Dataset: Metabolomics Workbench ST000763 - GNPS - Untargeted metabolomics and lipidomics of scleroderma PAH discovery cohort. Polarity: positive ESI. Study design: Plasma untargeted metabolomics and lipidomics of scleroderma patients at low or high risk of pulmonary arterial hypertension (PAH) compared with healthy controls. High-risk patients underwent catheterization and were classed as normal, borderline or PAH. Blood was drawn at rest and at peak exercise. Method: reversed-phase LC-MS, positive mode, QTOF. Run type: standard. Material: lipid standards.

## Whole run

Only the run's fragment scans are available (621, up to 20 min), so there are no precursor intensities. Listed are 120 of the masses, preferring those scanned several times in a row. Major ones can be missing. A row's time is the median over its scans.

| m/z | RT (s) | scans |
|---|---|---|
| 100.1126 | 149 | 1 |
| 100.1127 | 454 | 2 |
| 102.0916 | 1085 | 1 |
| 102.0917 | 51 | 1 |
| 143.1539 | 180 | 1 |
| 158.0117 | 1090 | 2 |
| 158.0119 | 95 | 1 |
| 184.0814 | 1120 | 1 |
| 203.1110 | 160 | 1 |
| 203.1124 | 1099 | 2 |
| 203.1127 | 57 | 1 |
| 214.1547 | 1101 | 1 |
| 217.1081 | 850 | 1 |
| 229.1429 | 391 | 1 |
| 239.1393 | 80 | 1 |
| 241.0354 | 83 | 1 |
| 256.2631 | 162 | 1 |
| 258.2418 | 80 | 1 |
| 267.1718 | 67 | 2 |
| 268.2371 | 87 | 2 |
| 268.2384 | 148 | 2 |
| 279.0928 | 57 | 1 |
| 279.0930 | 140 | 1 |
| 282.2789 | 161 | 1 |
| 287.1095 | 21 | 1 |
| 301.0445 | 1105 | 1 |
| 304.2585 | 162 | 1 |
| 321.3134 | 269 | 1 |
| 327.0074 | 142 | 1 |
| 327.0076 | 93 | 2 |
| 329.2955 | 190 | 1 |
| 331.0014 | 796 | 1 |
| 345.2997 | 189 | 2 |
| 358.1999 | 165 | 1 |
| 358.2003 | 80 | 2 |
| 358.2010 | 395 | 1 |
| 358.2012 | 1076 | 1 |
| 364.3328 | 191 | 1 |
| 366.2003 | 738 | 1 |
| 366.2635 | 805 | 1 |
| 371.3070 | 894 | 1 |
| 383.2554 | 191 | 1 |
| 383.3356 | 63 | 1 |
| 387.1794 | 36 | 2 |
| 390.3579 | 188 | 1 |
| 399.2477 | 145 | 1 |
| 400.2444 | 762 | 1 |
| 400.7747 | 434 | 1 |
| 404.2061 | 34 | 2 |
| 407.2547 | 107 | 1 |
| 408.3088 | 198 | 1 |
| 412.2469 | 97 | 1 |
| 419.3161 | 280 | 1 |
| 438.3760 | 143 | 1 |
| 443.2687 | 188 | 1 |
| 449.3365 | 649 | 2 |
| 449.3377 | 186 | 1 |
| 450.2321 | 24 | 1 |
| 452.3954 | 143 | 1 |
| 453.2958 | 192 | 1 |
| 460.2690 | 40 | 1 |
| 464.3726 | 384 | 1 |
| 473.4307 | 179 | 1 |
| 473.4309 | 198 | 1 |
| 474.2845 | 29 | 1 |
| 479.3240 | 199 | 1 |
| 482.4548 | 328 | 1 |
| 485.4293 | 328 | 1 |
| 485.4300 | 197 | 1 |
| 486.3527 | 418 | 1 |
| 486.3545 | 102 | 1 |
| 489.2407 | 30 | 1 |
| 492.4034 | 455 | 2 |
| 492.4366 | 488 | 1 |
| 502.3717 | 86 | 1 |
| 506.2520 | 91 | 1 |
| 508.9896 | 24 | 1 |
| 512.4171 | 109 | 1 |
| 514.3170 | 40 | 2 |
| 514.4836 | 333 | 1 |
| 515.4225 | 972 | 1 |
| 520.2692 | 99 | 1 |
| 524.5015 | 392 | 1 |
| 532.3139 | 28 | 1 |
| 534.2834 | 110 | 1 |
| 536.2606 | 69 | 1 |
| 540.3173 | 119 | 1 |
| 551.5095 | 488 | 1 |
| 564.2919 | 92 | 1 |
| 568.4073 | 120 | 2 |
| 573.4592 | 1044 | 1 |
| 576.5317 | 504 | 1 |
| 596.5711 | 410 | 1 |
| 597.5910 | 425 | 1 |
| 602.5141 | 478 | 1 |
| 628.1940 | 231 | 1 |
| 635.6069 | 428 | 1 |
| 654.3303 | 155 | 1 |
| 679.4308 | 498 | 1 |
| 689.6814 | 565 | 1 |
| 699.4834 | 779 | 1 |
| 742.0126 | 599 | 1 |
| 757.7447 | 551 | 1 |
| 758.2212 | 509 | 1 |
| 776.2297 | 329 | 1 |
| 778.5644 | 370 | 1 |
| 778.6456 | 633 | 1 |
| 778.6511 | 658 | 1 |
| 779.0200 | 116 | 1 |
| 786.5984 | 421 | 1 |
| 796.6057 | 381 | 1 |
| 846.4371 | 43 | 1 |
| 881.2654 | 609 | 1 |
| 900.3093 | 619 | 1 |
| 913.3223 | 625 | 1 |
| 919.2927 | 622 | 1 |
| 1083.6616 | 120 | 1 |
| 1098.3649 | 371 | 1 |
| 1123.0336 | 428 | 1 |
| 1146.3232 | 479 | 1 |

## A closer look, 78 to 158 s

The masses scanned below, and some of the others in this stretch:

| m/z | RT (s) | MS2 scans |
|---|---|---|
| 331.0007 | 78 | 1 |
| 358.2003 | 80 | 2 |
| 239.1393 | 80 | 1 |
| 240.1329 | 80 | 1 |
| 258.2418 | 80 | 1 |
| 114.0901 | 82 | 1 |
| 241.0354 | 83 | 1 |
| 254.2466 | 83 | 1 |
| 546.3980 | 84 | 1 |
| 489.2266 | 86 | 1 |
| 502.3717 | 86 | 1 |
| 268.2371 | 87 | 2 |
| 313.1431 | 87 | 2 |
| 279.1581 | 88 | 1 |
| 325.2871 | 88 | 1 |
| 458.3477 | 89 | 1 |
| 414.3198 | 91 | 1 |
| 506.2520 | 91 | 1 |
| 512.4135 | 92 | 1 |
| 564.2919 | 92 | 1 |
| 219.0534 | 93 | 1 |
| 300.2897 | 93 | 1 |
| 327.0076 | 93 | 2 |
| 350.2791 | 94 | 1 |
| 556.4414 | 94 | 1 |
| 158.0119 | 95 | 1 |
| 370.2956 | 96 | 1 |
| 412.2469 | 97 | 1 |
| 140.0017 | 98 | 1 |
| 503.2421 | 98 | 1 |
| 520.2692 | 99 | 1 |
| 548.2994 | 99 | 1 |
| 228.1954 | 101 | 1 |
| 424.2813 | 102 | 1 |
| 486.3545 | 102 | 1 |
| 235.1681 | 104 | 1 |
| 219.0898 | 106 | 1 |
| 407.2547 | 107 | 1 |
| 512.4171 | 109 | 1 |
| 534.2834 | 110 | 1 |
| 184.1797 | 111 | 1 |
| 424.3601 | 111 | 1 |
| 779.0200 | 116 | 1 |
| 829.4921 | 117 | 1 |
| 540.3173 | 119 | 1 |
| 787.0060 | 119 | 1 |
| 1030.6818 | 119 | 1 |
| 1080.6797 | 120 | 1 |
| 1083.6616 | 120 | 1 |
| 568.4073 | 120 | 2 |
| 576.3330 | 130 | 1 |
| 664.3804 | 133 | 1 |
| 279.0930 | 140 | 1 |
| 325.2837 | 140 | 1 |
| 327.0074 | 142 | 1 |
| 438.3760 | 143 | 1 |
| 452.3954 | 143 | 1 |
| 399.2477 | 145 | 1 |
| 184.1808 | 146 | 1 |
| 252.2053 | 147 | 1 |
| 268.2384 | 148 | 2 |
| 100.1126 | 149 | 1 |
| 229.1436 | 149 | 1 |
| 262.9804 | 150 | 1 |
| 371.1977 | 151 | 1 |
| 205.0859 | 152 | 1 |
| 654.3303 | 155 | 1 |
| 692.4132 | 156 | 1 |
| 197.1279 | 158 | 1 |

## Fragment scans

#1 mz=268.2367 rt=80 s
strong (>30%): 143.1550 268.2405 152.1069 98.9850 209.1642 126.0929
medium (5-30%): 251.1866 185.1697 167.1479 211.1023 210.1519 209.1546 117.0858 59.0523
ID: Losses from the precursor: C3H9N to 209.1642. Small ions: 143.1550 C8H19N2+. Formula: undetermined. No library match.

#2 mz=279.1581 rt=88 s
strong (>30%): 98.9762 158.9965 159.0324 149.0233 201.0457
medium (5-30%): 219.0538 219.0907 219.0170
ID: Likely calcium adduct ion: CaC10H27N2O4+. Estimated probability 0.73.

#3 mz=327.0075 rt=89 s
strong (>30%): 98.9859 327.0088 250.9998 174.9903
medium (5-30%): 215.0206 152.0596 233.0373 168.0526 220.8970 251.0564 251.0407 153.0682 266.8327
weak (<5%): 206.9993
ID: Tentative composition C9H19Cl3O4P+. The call may need more than this one scan.

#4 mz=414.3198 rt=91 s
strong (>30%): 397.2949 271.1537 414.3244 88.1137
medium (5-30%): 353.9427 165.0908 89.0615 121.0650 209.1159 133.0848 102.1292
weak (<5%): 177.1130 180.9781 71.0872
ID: Losses from the precursor: NH3 to 397.2949. Tentative composition C23H44NO5+. This scan alone may not settle the call. Estimated probability 0.70.
Candidates for C23H40O5 [M+NH4]+, with the chance of each:
- CCCCCCC(C)(C)c1ccc(OCCOCCOCCOCCO)cc1 (27%)
- nonoxynol 4, CCCCCCCCCc1ccc(OCCOCCOCCOCCO)cc1 (9%)
- something else (64%)

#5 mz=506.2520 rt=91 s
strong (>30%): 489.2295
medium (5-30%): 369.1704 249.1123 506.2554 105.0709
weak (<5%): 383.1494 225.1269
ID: Losses from the precursor: NH3 to 489.2295. Tentative composition C30H36NO6+. Estimated probability 0.57.

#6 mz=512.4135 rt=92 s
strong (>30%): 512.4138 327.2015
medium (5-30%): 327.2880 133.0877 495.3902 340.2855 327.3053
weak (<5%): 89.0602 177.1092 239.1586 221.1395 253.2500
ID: The ion is C26H58NO8+. Estimated probability 0.95. Class: Organooxygen compounds.

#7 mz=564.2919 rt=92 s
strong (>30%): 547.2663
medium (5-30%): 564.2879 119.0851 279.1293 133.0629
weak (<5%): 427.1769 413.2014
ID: Losses from the precursor: NH3 to 547.2663. Tentative composition C33H42NO7+. Estimated probability 0.57.

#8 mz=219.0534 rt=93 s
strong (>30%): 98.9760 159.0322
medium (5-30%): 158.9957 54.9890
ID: Likely metal adduct ion. Estimated probability 0.60.

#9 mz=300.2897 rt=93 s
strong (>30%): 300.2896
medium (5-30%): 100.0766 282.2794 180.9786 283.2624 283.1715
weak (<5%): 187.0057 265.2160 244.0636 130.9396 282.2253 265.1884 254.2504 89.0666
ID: Losses from the precursor: H2O to 282.2794. Tentatively the lipid SPB 18:1;O2 (C18H37NO2, [M+H]+). Estimated probability 0.63.

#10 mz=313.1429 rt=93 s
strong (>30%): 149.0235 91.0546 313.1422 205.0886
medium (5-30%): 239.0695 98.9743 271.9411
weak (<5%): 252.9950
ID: Likely Benzyl butyl phthalate, CCCCOC(=O)c1ccccc1C(=O)OCc1ccccc1 or a close isomer (C19H20O4, [M+H]+). Estimated probability 0.81. Class: Benzene and substituted derivatives.
Candidates for C19H20O4 [M+H]+, with the chance of each:
- Benzyl butyl phthalate, CCCCOC(=O)c1ccccc1C(=O)OCc1ccccc1 (45%)
- something else (55%)

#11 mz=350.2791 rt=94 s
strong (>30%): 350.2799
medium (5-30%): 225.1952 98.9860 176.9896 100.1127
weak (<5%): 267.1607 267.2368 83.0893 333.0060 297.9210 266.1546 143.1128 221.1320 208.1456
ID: The ion is C20H36N3O2+. This scan alone may not settle the call.

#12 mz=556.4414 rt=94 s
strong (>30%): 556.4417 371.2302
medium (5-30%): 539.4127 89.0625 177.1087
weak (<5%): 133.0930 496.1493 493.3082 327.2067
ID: Tentatively Octaethylene glycol monododecyl ether, CCCCCCCCCCCCOCCOCCOCCOCCOCCOCCOCCOCCO or a related isomer (C28H58O9, [M+NH4]+). Estimated probability 0.54. Class: Organooxygen compounds. This scan alone may not settle the call.

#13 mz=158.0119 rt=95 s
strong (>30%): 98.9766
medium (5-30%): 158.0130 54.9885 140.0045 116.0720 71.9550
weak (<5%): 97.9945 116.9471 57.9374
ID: Likely inorganic or metal-containing ion. Estimated probability 0.80.

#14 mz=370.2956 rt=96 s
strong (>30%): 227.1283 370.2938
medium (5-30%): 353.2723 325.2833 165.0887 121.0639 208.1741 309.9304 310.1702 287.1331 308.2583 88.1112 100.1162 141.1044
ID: Tentative composition C21H40NO4+. Estimated probability 0.84.

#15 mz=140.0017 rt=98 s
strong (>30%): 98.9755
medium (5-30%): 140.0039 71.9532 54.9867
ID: Likely inorganic or metal-containing ion. Estimated probability 0.80.

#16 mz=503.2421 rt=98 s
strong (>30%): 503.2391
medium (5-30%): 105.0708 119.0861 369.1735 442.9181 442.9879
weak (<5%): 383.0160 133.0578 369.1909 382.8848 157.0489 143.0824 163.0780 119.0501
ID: Small ions: 119.0861 C9H11+, 105.0708 C8H9+. Formula: undetermined. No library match.

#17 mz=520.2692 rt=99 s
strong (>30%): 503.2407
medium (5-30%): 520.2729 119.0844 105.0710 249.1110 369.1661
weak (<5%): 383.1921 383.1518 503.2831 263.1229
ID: Tentative composition C31H38NO6+. Estimated probability 0.58.

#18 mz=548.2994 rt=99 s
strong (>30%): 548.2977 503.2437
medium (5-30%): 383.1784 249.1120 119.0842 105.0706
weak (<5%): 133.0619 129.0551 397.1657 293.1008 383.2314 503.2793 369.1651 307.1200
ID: Losses from the precursor: C2H7N to 503.2437. Small ions: 105.0706 C8H9+. Formula: undetermined. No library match.

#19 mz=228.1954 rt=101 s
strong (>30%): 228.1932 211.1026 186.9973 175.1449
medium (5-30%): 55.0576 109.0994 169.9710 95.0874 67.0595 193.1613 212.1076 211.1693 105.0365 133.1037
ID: Losses from the precursor: NH3 to 211.1693. Formula: undetermined. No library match.

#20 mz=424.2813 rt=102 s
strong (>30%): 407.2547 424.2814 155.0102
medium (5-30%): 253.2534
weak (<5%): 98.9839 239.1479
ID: Losses from the precursor: NH3 to 407.2547. Ranked ion formulas (unconfirmed): C20H43NO6P+, score 0.29. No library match.

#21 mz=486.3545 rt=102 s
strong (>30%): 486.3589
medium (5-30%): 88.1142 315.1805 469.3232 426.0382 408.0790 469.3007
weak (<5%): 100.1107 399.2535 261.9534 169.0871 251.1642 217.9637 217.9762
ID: Tentative composition C28H49NNaO4+. Another ion of the same compound would help confirm this.

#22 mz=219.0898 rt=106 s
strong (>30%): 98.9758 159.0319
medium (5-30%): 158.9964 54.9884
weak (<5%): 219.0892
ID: Likely metal adduct ion. Estimated probability 0.71.

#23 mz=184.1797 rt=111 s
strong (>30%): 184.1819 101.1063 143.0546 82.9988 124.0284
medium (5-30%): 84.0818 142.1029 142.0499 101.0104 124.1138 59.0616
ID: Tentative composition C10H22N3+. The call may need more than this one scan.

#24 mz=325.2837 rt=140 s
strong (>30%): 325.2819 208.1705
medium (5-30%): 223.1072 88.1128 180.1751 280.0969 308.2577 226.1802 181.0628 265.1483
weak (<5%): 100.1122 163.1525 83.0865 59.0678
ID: Losses from the precursor: NH3 to 308.2577. Small ions: 100.1122 C6H14N+, 88.1128 C5H14N+, 83.0865 C6H11+. Formula: undetermined. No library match.

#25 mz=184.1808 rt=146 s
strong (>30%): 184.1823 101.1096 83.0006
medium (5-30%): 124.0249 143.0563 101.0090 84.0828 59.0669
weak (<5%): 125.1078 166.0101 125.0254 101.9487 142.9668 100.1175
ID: Losses from the precursor: C3H9N to 125.1078. Tentative composition C10H22N3+. Another ion of the same compound would help confirm this.

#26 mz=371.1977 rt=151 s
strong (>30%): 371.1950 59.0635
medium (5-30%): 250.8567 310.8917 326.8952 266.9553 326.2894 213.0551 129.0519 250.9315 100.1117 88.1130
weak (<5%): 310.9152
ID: Small ions: 100.1117 C6H14N+, 88.1130 C5H14N+. Formula: undetermined. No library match.

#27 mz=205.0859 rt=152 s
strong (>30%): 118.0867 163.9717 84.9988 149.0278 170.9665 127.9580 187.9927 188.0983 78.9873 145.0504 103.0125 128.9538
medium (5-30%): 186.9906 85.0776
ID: Tentative composition C12H13O3+. The call may need more than this one scan. Much of the strong signal is not assigned to this ion.

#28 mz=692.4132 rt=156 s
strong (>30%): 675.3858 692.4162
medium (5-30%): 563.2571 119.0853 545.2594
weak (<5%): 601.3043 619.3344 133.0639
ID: Losses from the precursor: NH3 to 675.3858. Small ions: 119.0853 C9H11+. Ranked ion formulas (unconfirmed): C36H58N3O10+, score 0.10. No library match.

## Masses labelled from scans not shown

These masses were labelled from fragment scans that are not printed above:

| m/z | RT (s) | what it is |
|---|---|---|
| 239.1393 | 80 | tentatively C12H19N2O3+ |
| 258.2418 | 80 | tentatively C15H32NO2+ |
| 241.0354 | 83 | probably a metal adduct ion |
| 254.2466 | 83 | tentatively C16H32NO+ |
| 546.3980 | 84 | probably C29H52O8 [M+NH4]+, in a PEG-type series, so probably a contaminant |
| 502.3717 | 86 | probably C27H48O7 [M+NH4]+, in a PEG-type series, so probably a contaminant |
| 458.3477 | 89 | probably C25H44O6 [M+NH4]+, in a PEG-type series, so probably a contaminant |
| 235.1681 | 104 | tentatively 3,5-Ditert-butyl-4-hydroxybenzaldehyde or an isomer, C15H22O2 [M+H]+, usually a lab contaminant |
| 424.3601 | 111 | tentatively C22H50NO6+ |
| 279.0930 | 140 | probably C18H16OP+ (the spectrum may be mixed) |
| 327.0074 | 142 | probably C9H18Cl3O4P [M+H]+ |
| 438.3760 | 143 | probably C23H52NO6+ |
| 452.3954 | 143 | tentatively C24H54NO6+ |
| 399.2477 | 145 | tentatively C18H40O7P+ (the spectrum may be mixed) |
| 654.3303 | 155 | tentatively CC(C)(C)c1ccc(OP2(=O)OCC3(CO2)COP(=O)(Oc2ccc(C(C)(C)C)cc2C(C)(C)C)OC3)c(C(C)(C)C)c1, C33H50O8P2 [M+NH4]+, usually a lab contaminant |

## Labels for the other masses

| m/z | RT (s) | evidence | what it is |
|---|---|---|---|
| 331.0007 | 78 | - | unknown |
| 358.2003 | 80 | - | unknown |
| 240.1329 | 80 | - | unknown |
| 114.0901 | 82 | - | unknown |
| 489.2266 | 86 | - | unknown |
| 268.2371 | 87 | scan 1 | unknown |
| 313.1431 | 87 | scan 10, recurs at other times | likely Benzyl butyl phthalate or an isomer, C19H20O4 [M+H]+, usually a lab contaminant (perhaps background, or a peak's tail) |
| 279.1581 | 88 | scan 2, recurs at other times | probably a calcium adduct ion (perhaps background, or a peak's tail) |
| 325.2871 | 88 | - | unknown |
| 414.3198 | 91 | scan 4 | tentatively C23H44NO5+, in a PEG-type series, so probably a contaminant |
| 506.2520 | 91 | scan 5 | tentatively C30H36NO6+ |
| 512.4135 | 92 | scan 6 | C26H58NO8+ |
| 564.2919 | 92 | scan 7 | tentatively C33H42NO7+ |
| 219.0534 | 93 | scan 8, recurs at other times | probably a metal adduct ion (perhaps background, or a peak's tail) |
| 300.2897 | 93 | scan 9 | tentatively SPB 18:1;O2, C18H37NO2 [M+H]+ |
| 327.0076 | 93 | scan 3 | tentatively C9H19Cl3O4P+ |
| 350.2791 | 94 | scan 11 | probably C20H36N3O2+ |
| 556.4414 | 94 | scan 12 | tentatively Octaethylene glycol monododecyl ether or an isomer, C28H58O9 [M+NH4]+, usually a lab contaminant |
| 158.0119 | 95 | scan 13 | probably an inorganic or metal-containing ion |
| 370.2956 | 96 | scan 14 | tentatively C21H40NO4+, in a PEG-type series, so probably a contaminant |
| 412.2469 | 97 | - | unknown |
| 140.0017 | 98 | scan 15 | probably an inorganic or metal-containing ion |
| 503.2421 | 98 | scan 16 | unknown |
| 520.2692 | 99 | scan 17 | tentatively C31H38NO6+ |
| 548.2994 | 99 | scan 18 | unknown |
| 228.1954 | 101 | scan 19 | unknown |
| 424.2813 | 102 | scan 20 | unknown |
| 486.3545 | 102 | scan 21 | tentatively C28H49NNaO4+ |
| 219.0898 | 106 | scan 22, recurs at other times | probably a metal adduct ion (perhaps background, or a peak's tail) |
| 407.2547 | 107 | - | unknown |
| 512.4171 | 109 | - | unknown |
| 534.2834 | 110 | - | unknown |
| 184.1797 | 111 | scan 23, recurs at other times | tentatively C10H22N3+ (perhaps background, or a peak's tail) |
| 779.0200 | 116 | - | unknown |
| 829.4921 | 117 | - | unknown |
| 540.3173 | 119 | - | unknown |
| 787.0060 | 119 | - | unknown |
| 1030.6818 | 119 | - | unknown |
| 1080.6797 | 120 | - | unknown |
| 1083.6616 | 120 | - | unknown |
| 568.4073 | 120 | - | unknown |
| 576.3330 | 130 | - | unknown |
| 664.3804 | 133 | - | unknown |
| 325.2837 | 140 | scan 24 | unknown |
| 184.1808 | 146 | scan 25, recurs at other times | tentatively C10H22N3+ (perhaps background, or a peak's tail) |
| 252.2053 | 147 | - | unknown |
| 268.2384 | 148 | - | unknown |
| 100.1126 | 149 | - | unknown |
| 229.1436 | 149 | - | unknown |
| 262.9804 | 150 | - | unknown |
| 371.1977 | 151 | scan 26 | unknown |
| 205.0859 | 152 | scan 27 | tentatively C12H13O3+ (the spectrum may be mixed) |
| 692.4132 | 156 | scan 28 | unknown |
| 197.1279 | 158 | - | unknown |